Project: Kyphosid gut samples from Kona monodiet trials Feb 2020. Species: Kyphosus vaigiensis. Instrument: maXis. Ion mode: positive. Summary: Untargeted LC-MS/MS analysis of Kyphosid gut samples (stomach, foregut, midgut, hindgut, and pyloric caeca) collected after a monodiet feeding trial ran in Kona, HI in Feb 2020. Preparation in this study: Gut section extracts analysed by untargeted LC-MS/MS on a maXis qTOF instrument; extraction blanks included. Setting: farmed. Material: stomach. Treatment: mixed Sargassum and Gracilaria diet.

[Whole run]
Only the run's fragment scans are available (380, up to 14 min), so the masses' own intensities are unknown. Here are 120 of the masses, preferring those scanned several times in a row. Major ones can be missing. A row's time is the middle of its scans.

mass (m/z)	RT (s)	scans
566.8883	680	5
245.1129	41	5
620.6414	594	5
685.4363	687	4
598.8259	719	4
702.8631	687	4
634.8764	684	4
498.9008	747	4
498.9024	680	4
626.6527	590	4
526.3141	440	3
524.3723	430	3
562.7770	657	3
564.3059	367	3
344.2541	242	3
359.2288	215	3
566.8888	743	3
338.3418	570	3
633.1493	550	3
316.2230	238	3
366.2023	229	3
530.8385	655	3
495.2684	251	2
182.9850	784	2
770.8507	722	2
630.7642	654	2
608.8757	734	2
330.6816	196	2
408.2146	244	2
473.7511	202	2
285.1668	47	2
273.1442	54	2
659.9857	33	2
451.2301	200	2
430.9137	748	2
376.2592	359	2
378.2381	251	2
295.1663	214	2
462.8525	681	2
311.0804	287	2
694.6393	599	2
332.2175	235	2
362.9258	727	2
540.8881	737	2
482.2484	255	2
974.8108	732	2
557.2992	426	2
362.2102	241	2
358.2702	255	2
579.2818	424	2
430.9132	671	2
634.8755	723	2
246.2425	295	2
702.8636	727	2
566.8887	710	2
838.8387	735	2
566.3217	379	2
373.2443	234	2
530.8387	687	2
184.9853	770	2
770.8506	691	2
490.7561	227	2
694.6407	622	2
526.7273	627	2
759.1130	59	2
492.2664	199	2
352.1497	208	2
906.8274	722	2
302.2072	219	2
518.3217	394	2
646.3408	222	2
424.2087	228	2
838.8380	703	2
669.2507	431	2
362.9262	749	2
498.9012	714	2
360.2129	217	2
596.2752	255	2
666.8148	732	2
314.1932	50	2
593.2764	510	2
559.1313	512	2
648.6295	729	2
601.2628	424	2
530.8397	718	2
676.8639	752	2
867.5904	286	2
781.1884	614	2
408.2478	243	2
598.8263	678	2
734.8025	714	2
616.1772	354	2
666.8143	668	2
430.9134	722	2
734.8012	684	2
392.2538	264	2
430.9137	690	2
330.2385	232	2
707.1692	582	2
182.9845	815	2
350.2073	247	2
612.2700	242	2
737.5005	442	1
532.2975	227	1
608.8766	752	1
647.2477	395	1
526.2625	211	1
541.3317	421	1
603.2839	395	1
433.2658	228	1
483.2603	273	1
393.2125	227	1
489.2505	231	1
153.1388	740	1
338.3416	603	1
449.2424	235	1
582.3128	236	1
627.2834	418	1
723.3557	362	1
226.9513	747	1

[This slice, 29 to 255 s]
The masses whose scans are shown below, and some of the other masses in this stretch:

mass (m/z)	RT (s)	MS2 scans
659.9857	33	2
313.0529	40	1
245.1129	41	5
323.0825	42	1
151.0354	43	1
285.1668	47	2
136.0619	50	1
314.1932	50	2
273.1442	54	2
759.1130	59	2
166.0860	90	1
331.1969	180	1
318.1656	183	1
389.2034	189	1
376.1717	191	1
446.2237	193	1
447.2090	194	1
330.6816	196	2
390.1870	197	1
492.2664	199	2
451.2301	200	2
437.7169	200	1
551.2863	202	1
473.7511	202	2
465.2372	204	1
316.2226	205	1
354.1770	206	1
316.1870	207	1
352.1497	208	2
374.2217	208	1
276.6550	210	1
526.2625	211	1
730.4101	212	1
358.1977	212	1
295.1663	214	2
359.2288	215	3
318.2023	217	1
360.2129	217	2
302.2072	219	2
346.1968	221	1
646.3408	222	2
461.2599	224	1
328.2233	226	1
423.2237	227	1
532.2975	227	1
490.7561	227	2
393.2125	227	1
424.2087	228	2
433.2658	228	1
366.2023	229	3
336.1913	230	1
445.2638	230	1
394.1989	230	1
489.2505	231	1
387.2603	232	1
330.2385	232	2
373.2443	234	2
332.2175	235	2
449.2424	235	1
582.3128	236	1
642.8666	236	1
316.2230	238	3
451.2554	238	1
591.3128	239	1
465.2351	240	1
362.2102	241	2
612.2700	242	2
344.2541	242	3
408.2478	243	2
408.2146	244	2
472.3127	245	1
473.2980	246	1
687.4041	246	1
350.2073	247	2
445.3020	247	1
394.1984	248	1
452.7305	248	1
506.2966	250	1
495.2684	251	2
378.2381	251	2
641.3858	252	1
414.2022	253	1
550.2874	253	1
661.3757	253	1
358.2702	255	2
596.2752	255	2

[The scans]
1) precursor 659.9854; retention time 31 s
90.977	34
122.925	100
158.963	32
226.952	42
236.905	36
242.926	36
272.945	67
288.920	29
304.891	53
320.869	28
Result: Likely inorganic or metal-containing ion.

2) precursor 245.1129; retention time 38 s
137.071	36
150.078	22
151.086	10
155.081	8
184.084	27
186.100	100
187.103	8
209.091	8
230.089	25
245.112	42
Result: [M+H]+ of C10H16N2O5, probably Palythine, COC1=C(NCC(=O)O)CC(O)(CO)CC1=N. Likely class: Carboxylic acids and derivatives.
Candidates for C10H16N2O5 [M+H]+, with the chance of each: Palythine, COC1=C(NCC(=O)O)CC(O)(CO)CC1=N 0.81 | other 0.19
Fragment ions: 245.112: precursor | 184.084: C8H12N2O3+• | 155.081: C7H11N2O2+ | 150.078: C8H10N2O+• | 137.071: C7H9N2O+

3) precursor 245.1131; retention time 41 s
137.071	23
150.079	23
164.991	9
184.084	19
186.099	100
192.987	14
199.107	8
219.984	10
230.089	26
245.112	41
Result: Fragments with one fitting formula: 137.071 C7H9N2O+. Formula: undetermined. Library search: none.

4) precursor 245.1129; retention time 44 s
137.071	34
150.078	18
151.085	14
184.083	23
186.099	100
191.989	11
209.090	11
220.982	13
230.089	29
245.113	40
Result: Fragments with one fitting formula: 137.071 C7H9N2O+. Formula: undetermined. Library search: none.

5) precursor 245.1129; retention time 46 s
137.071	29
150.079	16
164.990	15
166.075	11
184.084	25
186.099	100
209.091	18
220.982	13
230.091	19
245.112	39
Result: Ion formula probably C10H17N2O5+. This spectrum alone may not be enough to confirm it.

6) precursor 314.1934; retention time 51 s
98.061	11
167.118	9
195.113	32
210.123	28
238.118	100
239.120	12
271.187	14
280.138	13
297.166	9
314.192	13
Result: Ion formula probably C12H24N7O3+.
Candidates for C12H23N7O3 [M+H]+, with the chance of each: NC(=O)NCCCC1NC(=O)C(CCCN=C(N)N)NC1=O (in silico) 0.18 | other 0.82
Fragment ions: 314.192: precursor | 271.187: C11H23N6O2+ | 210.123: C10H16N3O2+ | 167.118: C9H15N2O+ | 98.061: C5H8NO+

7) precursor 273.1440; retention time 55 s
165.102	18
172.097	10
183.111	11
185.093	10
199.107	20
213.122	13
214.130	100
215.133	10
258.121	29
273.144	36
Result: Fragments with one fitting formula: 172.097 C8H14NO3+. Formula: undetermined. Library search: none.

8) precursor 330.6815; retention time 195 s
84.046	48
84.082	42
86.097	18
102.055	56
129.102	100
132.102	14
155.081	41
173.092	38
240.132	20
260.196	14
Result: Fragments with one fitting formula: 102.055 C4H8NO2+. Formula: undetermined. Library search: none.

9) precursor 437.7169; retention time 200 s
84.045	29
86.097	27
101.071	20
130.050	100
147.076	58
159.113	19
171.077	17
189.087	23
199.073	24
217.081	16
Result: Fragments with one fitting formula: 171.077 C7H11N2O3+, 130.050 C5H8NO3+, 101.071 C4H9N2O+, 86.097 C5H12N+. Formula: undetermined. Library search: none.

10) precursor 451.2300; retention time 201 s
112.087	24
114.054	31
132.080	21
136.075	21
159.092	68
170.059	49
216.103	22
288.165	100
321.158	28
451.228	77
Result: Ion C20H31N6O6+, likely [M+H]+ of C20H30N6O6; structure open. This scan alone may not settle the call.
Fragment ions: 451.228: precursor | 216.103: C13H14NO2+ | 170.059: C9H6N4+• | 159.092: C10H11N2+ | 136.075: C8H10NO+ | 112.087: C5H10N3+

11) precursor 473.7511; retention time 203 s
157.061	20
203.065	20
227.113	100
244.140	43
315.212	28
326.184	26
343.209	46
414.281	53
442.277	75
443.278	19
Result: Fragments with one fitting formula: 157.061 C6H9N2O3+. Formula: undetermined. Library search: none.

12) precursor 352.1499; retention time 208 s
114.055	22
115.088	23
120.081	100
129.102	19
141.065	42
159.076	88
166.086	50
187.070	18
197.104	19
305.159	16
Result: Likely Asp-Ala-Phe, CC(NC(=O)C(N)CC(=O)O)C(=O)NC(Cc1ccccc1)C(=O)O or a close isomer (C16H21N3O6, [M+H]+). Likely class: Polypeptides.
Fragment ions: 166.086: C9H12NO2+ | 159.076: C6H11N2O3+ | 141.065: C6H9N2O2+ | 129.102: C6H13N2O+ | 120.081: C8H10N+ | 115.088: C5H11N2O+ | 114.055: C5H8NO2+

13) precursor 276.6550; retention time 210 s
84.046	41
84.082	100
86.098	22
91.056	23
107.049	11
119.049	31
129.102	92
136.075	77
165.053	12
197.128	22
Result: Formula: undetermined. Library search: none.

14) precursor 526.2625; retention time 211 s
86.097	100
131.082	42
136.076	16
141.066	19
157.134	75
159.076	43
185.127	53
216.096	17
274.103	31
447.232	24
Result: Fragments with one fitting formula: 157.134 C8H17N2O+, 141.066 C6H9N2O2+, 136.076 C8H10NO+, 131.082 C5H11N2O2+. Formula: undetermined. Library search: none.

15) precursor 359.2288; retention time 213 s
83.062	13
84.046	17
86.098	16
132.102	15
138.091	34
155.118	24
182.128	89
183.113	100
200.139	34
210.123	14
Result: Tentatively Gln-Val-Leu, CC(C)CC(NC(=O)C(NC(=O)C(N)CCC(N)=O)C(C)C)C(=O)O or a related isomer (C16H30N4O5, [M+H]+).
Candidates for C16H30N4O5 [M+H]+, with the chance of each: Gln-Val-Leu, CC(C)CC(NC(=O)C(NC(=O)C(N)CCC(N)=O)C(C)C)C(=O)O 0.37 | Gln-Val-Ile, CCC(C)C(NC(=O)C(NC(=O)C(N)CCC(N)=O)C(C)C)C(=O)O 0.11 | other 0.52
Fragment ions: 200.139: C9H18N3O2+ | 183.113: C9H15N2O2+ | 182.128: C9H16N3O+ | 155.118: C8H15N2O+ | 138.091: C8H12NO+ | 132.102: C6H14NO2+ | 86.098: C5H12N+ | 84.046: C4H6NO+

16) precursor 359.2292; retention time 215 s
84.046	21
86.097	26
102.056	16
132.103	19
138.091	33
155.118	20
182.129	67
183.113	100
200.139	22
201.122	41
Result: Ion C16H31N4O5+, likely [M+H]+ of C16H30N4O5; structure open.
Fragment ions: 200.139: C9H18N3O2+ | 183.113: C9H15N2O2+ | 182.129: C9H16N3O+ | 155.118: C8H15N2O+ | 138.091: C8H12NO+ | 132.103: C6H14NO2+ | 86.097: C5H12N+

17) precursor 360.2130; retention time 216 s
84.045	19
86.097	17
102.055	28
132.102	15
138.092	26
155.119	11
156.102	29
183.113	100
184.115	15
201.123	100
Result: Tentatively Glu-Val-Leu, CC(C)CC(NC(=O)C(NC(=O)C(N)CCC(=O)O)C(C)C)C(=O)O or a related isomer (C16H29N3O6, [M+H]+).
Candidates for C16H29N3O6 [M+H]+, with the chance of each: Glu-Val-Leu, CC(C)CC(NC(=O)C(NC(=O)C(N)CCC(=O)O)C(C)C)C(=O)O 0.32 | Glu-Val-Ile, CCC(C)C(NC(=O)C(NC(=O)C(N)CCC(=O)O)C(C)C)C(=O)O 0.11 | other 0.57
Fragment ions: 201.123: C9H17N2O3+ | 183.113: C9H15N2O2+ | 156.102: C8H14NO2+ | 155.119: C8H15N2O+ | 138.092: C8H12NO+ | 132.102: C6H14NO2+ | 102.055: C4H8NO2+ | 86.097: C5H12N+ | 84.045: C4H6NO+

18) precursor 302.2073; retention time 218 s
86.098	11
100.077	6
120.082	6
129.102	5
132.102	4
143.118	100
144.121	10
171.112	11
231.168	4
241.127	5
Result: Ion C14H28N3O4+, likely [M+H]+ of C14H27N3O4; structure open. This scan alone may not settle the call.
Candidates for C14H27N3O4 [M+H]+, with the chance of each: Ala-Leu-Val, CC(C)CC(NC(=O)C(C)N)C(=O)NC(C(=O)O)C(C)C 0.11 | Ala-Ile-Val, CCC(C)C(NC(=O)C(C)N)C(=O)NC(C(=O)O)C(C)C 0.10 | Leu-Ala-Val, CC(C)CC(N)C(=O)NC(C)C(=O)NC(C(=O)O)C(C)C 0.03 | other 0.76
Fragment ions: 171.112: C8H15N2O2+ | 143.118: C7H15N2O+ | 132.102: C6H14NO2+ | 129.102: C6H13N2O+ | 120.082: C8H10N+ | 86.098: C5H12N+

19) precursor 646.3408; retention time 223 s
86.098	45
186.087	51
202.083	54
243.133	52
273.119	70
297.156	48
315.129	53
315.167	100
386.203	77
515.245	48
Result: Formula: undetermined. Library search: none.

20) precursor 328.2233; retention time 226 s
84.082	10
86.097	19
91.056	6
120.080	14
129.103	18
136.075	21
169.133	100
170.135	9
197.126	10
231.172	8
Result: Ion formula probably C16H30N3O4+. This ion alone may not settle the call.
Fragment ions: 231.172: C11H23N2O3+ | 169.133: C9H17N2O+ | 136.075: C8H10NO+ | 129.103: C6H13N2O+ | 120.080: C8H10N+ | 86.097: C5H12N+ | 84.082: C5H10N+

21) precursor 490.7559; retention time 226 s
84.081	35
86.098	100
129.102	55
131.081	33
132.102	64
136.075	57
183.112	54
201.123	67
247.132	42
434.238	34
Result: Fragments with one fitting formula: 131.081 C5H11N2O2+, 84.081 C5H10N+. Formula: undetermined. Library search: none.

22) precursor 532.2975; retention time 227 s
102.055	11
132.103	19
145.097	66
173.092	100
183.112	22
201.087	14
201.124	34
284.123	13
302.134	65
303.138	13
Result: Ion formula probably C23H42N5O9+.
Fragment ions: 201.124: C9H17N2O3+ | 201.087: C8H13N2O4+ | 183.112: C9H15N2O2+ | 173.092: C7H13N2O3+ | 145.097: C6H13N2O2+ | 132.103: C6H14NO2+ | 102.055: C4H8NO2+

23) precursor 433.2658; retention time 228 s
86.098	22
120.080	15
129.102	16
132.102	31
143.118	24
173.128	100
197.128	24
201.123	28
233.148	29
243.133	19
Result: Ion formula probably C19H37N4O7+.
Fragment ions: 201.123: C9H17N2O3+ | 197.128: C10H17N2O2+ | 173.128: C8H17N2O2+ | 143.118: C7H15N2O+ | 132.102: C6H14NO2+ | 129.102: C6H13N2O+

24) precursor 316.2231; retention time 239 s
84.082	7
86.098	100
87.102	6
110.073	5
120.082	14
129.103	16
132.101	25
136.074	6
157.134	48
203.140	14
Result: Ion C15H30N3O4+, likely [M+H]+ of C15H29N3O4; structure open. This scan alone may not settle the call.
Candidates for C15H29N3O4 [M+H]+, with the chance of each: Leu-Ala-Leu, CC(C)CC(N)C(=O)NC(C)C(=O)NC(CC(C)C)C(=O)O 0.12 | other 0.88
Fragment ions: 203.140: C9H19N2O3+ | 157.134: C8H17N2O+ | 132.101: C6H14NO2+ | 129.103: C6H13N2O+ | 120.082: C8H10N+ | 86.098: C5H12N+ | 84.082: C5H10N+

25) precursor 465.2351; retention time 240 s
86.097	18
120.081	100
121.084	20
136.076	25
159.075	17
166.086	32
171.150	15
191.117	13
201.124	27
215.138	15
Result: Ion C22H33N4O7+, likely [M+H]+ of C22H32N4O7; structure open. This scan alone may not settle the call.
Candidates for C22H32N4O7 [M+H]+, with the chance of each: CC(C)CC(NC(=O)C(C)N)C(=O)NC(CC(=O)O)C(=O)NC(Cc1ccccc1)C(=O)O (in silico) 0.11 | CCC(C)C(NC(=O)C(C)N)C(=O)NC(CC(=O)O)C(=O)NC(Cc1ccccc1)C(=O)O (in silico) 0.03 | other 0.86
Fragment ions: 201.124: C9H17N2O3+ | 171.150: C9H19N2O+ | 166.086: C9H12NO2+ | 136.076: C8H10NO+ | 120.081: C8H10N+ | 86.097: C5H12N+

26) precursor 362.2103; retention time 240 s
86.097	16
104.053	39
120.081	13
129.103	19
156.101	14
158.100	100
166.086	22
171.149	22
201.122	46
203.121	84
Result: Ion C16H32N3O4S+, likely [M+H]+ of C16H31N3O4S; structure open.
Fragment ions: 203.121: C9H19N2OS+ | 171.149: C9H19N2O+ | 166.086: C9H12NO2+ | 158.100: C8H16NS+ | 129.103: C6H13N2O+ | 120.081: C8H10N+ | 104.053: C4H10NS+ | 86.097: C5H12N+

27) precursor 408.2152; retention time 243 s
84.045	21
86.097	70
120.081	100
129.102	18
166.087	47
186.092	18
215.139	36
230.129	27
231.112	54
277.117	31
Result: Fragments with one fitting formula: 129.102 C6H13N2O+, 120.081 C8H10N+, 86.097 C5H12N+, 84.045 C4H6NO+. Formula: undetermined. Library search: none.

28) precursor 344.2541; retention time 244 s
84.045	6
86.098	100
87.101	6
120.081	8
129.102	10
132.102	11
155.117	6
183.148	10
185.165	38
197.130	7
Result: Ion C17H34N3O4+, likely [M+H]+ of C17H33N3O4; structure open. This scan alone may not settle the call.
Fragment ions: 185.165: C10H21N2O+ | 132.102: C6H14NO2+ | 129.102: C6H13N2O+ | 120.081: C8H10N+ | 86.098: C5H12N+ | 84.045: C4H6NO+

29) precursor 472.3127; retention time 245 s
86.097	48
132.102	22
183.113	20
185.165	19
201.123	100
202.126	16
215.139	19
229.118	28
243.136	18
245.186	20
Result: Ion formula probably C22H42N5O6+. This spectrum alone may not be enough to confirm it.
Fragment ions: 245.186: C12H25N2O3+ | 229.118: C10H17N2O4+ | 215.139: C10H19N2O3+ | 201.123: C9H17N2O3+ | 185.165: C10H21N2O+ | 183.113: C9H15N2O2+ | 132.102: C6H14NO2+ | 86.097: C5H12N+

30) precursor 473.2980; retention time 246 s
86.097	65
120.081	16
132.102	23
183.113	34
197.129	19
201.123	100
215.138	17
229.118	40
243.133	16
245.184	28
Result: Ion formula probably C22H41N4O7+. This scan alone may not settle the call.
Fragment ions: 229.118: C10H17N2O4+ | 201.123: C9H17N2O3+ | 197.129: C10H17N2O2+ | 183.113: C9H15N2O2+ | 132.102: C6H14NO2+ | 120.081: C8H10N+ | 86.097: C5H12N+

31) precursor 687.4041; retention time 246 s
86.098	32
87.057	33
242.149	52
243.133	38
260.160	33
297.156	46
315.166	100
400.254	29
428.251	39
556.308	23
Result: Formula: undetermined. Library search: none.

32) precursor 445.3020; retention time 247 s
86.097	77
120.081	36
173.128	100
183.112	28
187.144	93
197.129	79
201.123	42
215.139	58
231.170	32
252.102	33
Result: Ion C21H41N4O6+, likely [M+H]+ of C21H40N4O6; structure open. This scan alone may not settle the call.
Fragment ions: 231.170: C11H23N2O3+ | 215.139: C10H19N2O3+ | 197.129: C10H17N2O2+ | 187.144: C9H19N2O2+ | 120.081: C8H10N+ | 86.097: C5H12N+

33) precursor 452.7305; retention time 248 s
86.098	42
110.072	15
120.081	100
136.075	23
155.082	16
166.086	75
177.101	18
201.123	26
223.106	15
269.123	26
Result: Fragments with one fitting formula: 155.082 C7H11N2O2+, 120.081 C8H10N+, 110.072 C5H8N3+. Formula: undetermined. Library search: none.

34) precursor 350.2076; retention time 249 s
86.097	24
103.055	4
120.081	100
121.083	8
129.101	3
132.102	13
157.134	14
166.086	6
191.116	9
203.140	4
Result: Ion C18H28N3O4+, likely [M+H]+ of C18H27N3O4; structure open.
Candidates for C18H27N3O4 [M+H]+, with the chance of each: Ala-Phe-Leu, CC(C)CC(NC(=O)C(Cc1ccccc1)NC(=O)C(C)N)C(=O)O 0.16 | Ala-Phe-Ile, CCC(C)C(NC(=O)C(Cc1ccccc1)NC(=O)C(C)N)C(=O)O 0.12 | other 0.72
Fragment ions: 203.140: C9H19N2O3+ | 166.086: C9H12NO2+ | 157.134: C8H17N2O+ | 132.102: C6H14NO2+ | 120.081: C8H10N+ | 103.055: C8H7+ | 86.097: C5H12N+

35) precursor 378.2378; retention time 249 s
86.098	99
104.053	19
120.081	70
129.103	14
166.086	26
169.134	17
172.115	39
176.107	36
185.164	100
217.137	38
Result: Tentatively Val-Leu-Phe, CC(C)CC(NC(=O)C(N)C(C)C)C(=O)NC(Cc1ccccc1)C(=O)O or a related isomer (C20H31N3O4, [M+H]+). Likely class: Polypeptides.
Fragment ions: 185.164: C10H21N2O+ | 176.107: C11H14NO+ | 169.134: C9H17N2O+ | 129.103: C6H13N2O+ | 120.081: C8H10N+

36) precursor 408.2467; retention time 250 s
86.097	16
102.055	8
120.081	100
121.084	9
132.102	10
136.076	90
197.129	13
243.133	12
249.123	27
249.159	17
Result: Fragments with one fitting formula: 136.076 C8H10NO+, 132.102 C6H14NO2+, 120.081 C8H10N+, 102.055 C4H8NO2+. Formula: undetermined. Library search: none.

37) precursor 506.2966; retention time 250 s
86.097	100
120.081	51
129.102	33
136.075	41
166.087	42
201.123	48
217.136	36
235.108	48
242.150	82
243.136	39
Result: Ion formula probably C25H40N5O6+.
Fragment ions: 242.150: C11H20N3O3+ | 235.108: C12H15N2O3+ | 166.087: C9H12NO2+ | 136.075: C6H8N4+• | 129.102: C6H13N2O+ | 120.081: C8H10N+ | 86.097: C5H12N+

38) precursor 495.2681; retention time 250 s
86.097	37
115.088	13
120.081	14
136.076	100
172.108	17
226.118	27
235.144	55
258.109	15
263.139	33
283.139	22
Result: Fragments with one fitting formula: 172.108 C7H14N3O2+, 136.076 C8H10NO+, 120.081 C8H10N+. Formula: undetermined. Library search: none.

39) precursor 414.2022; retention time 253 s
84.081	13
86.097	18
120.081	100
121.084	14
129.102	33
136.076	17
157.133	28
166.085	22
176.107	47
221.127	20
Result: Fragments with one fitting formula: 129.102 C6H13N2O+, 120.081 C8H10N+, 86.097 C5H12N+, 84.081 C5H10N+. Formula: undetermined. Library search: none.

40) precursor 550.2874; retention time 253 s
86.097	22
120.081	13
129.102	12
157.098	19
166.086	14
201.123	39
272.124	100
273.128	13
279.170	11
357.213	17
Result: Fragments with one fitting formula: 157.098 C7H13N2O2+, 129.102 C6H13N2O+, 120.081 C8H10N+, 86.097 C5H12N+. Formula: undetermined. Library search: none.

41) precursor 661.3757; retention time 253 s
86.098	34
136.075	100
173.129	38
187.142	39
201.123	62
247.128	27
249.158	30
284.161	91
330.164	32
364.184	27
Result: Ion formula probably C29H53N6O11+.
Candidates for C29H52N6O11 [M+H]+, with the chance of each: CCC(C)C(NC(=O)C(CC(=O)O)NC(=O)C(NC(=O)C(NC(=O)C(NC(=O)C(N)C(C)O)C(C)C)C(C)O)C(C)CC)C(=O)O (in silico) 0.10 | CCC(C)C(NC(=O)C(NC(=O)C(CO)NC(=O)C(CO)NC(=O)C(CCC(=O)O)NC(=O)C(N)CC(C)C)C(C)CC)C(=O)O 0.04 | CC(C)CC(N)C(=O)NC(CO)C(=O)NC(C(=O)NC(CC(C)C)C(=O)NC(CC(=O)O)C(=O)NC(CC(C)C)C(=O)O)C(C)O (in silico) 0.03 | other 0.83
Fragment ions: 364.184: C13H26N5O7+ | 284.161: C13H22N3O4+ | 201.123: C9H17N2O3+ | 173.129: C8H17N2O2+ | 136.075: C8H10NO+ | 86.098: C5H12N+

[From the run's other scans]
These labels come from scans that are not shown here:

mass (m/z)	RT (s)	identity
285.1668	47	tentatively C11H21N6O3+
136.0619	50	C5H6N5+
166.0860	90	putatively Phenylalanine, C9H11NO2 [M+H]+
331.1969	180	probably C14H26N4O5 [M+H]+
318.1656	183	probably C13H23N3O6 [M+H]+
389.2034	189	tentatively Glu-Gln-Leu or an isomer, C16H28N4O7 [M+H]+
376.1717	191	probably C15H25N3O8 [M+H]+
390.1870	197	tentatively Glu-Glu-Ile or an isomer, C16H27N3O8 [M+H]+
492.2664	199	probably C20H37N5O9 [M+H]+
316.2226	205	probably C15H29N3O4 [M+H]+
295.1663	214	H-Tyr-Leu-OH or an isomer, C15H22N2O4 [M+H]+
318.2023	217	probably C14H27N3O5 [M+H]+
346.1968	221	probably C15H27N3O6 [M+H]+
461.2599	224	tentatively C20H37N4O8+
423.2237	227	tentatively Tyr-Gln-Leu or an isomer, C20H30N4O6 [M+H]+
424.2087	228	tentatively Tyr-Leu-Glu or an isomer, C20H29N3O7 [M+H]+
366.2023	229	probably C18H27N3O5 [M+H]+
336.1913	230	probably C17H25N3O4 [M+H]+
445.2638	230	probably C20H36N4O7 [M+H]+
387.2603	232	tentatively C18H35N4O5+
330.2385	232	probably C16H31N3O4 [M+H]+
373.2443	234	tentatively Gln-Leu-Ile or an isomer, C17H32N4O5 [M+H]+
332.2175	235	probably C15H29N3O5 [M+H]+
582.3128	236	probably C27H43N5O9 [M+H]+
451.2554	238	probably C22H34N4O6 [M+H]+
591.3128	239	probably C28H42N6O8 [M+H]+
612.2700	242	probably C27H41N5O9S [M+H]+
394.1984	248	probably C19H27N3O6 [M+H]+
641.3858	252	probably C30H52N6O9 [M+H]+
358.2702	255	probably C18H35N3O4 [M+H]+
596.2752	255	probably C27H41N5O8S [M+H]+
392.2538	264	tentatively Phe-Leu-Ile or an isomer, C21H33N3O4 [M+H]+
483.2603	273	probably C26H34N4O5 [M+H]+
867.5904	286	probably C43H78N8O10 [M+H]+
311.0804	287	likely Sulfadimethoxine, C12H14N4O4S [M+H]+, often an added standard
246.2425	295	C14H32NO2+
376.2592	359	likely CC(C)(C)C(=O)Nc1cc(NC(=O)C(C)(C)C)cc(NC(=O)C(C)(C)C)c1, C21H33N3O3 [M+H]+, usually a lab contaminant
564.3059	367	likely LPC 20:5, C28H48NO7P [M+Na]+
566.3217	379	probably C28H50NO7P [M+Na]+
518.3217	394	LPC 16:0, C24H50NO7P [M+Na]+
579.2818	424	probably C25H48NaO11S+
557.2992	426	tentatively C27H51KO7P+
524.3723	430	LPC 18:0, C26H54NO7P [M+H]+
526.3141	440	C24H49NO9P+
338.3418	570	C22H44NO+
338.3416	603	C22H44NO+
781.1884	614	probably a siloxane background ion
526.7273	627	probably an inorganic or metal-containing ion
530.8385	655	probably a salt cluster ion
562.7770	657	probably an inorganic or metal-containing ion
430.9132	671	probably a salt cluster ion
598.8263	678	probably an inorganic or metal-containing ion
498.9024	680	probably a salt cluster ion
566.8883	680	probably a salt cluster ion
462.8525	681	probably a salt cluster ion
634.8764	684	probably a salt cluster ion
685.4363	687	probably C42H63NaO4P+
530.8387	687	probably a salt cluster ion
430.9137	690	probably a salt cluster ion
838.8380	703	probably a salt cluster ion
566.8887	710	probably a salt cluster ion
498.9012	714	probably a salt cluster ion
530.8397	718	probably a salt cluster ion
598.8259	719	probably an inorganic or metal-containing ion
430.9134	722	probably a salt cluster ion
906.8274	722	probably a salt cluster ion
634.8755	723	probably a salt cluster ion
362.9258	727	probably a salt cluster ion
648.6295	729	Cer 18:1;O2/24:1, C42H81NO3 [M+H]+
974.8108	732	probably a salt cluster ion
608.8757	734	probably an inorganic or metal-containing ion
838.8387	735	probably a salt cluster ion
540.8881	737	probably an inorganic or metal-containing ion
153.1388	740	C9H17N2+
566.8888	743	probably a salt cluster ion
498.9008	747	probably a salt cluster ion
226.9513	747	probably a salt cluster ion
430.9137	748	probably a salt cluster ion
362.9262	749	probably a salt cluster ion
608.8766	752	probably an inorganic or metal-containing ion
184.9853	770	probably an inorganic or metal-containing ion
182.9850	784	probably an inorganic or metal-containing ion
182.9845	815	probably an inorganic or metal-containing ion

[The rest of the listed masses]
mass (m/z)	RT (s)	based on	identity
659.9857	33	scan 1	probably an inorganic or metal-containing ion
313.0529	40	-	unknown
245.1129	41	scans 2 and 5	likely Palythine, C10H16N2O5 [M+H]+
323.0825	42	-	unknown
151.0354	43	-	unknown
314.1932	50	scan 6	tentatively C12H24N7O3+
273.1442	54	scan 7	unknown
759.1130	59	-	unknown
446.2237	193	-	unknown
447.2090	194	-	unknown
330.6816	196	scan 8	unknown
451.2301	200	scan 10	probably C20H30N6O6 [M+H]+
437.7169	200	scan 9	unknown
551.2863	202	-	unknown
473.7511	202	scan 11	unknown
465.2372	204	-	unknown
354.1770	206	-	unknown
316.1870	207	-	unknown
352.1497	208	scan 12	likely Asp-Ala-Phe or an isomer, C16H21N3O6 [M+H]+
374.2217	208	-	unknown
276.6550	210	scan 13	unknown
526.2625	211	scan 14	unknown
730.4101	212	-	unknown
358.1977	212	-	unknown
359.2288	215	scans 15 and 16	tentatively Gln-Val-Leu or an isomer, C16H30N4O5 [M+H]+
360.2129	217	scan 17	tentatively Glu-Val-Leu or an isomer, C16H29N3O6 [M+H]+
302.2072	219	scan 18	probably C14H27N3O4 [M+H]+
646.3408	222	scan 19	unknown
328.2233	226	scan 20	tentatively C16H30N3O4+
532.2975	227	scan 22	tentatively C23H42N5O9+
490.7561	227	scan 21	unknown
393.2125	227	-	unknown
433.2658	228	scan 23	tentatively C19H37N4O7+
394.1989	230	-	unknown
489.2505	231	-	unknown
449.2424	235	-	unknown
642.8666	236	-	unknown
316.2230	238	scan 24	probably C15H29N3O4 [M+H]+
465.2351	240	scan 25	probably C22H32N4O7 [M+H]+
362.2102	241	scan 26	probably C16H31N3O4S [M+H]+
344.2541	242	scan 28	probably C17H33N3O4 [M+H]+
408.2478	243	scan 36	unknown
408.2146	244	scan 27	unknown
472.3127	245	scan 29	tentatively C22H42N5O6+
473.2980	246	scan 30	tentatively C22H41N4O7+
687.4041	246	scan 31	unknown
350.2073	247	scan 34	probably C18H27N3O4 [M+H]+
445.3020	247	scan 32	probably C21H40N4O6 [M+H]+
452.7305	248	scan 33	unknown
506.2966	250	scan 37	tentatively C25H40N5O6+
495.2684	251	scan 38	unknown
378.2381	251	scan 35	tentatively Val-Leu-Phe or an isomer, C20H31N3O4 [M+H]+
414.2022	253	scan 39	unknown
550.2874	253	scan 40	unknown
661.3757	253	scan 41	tentatively C29H53N6O11+
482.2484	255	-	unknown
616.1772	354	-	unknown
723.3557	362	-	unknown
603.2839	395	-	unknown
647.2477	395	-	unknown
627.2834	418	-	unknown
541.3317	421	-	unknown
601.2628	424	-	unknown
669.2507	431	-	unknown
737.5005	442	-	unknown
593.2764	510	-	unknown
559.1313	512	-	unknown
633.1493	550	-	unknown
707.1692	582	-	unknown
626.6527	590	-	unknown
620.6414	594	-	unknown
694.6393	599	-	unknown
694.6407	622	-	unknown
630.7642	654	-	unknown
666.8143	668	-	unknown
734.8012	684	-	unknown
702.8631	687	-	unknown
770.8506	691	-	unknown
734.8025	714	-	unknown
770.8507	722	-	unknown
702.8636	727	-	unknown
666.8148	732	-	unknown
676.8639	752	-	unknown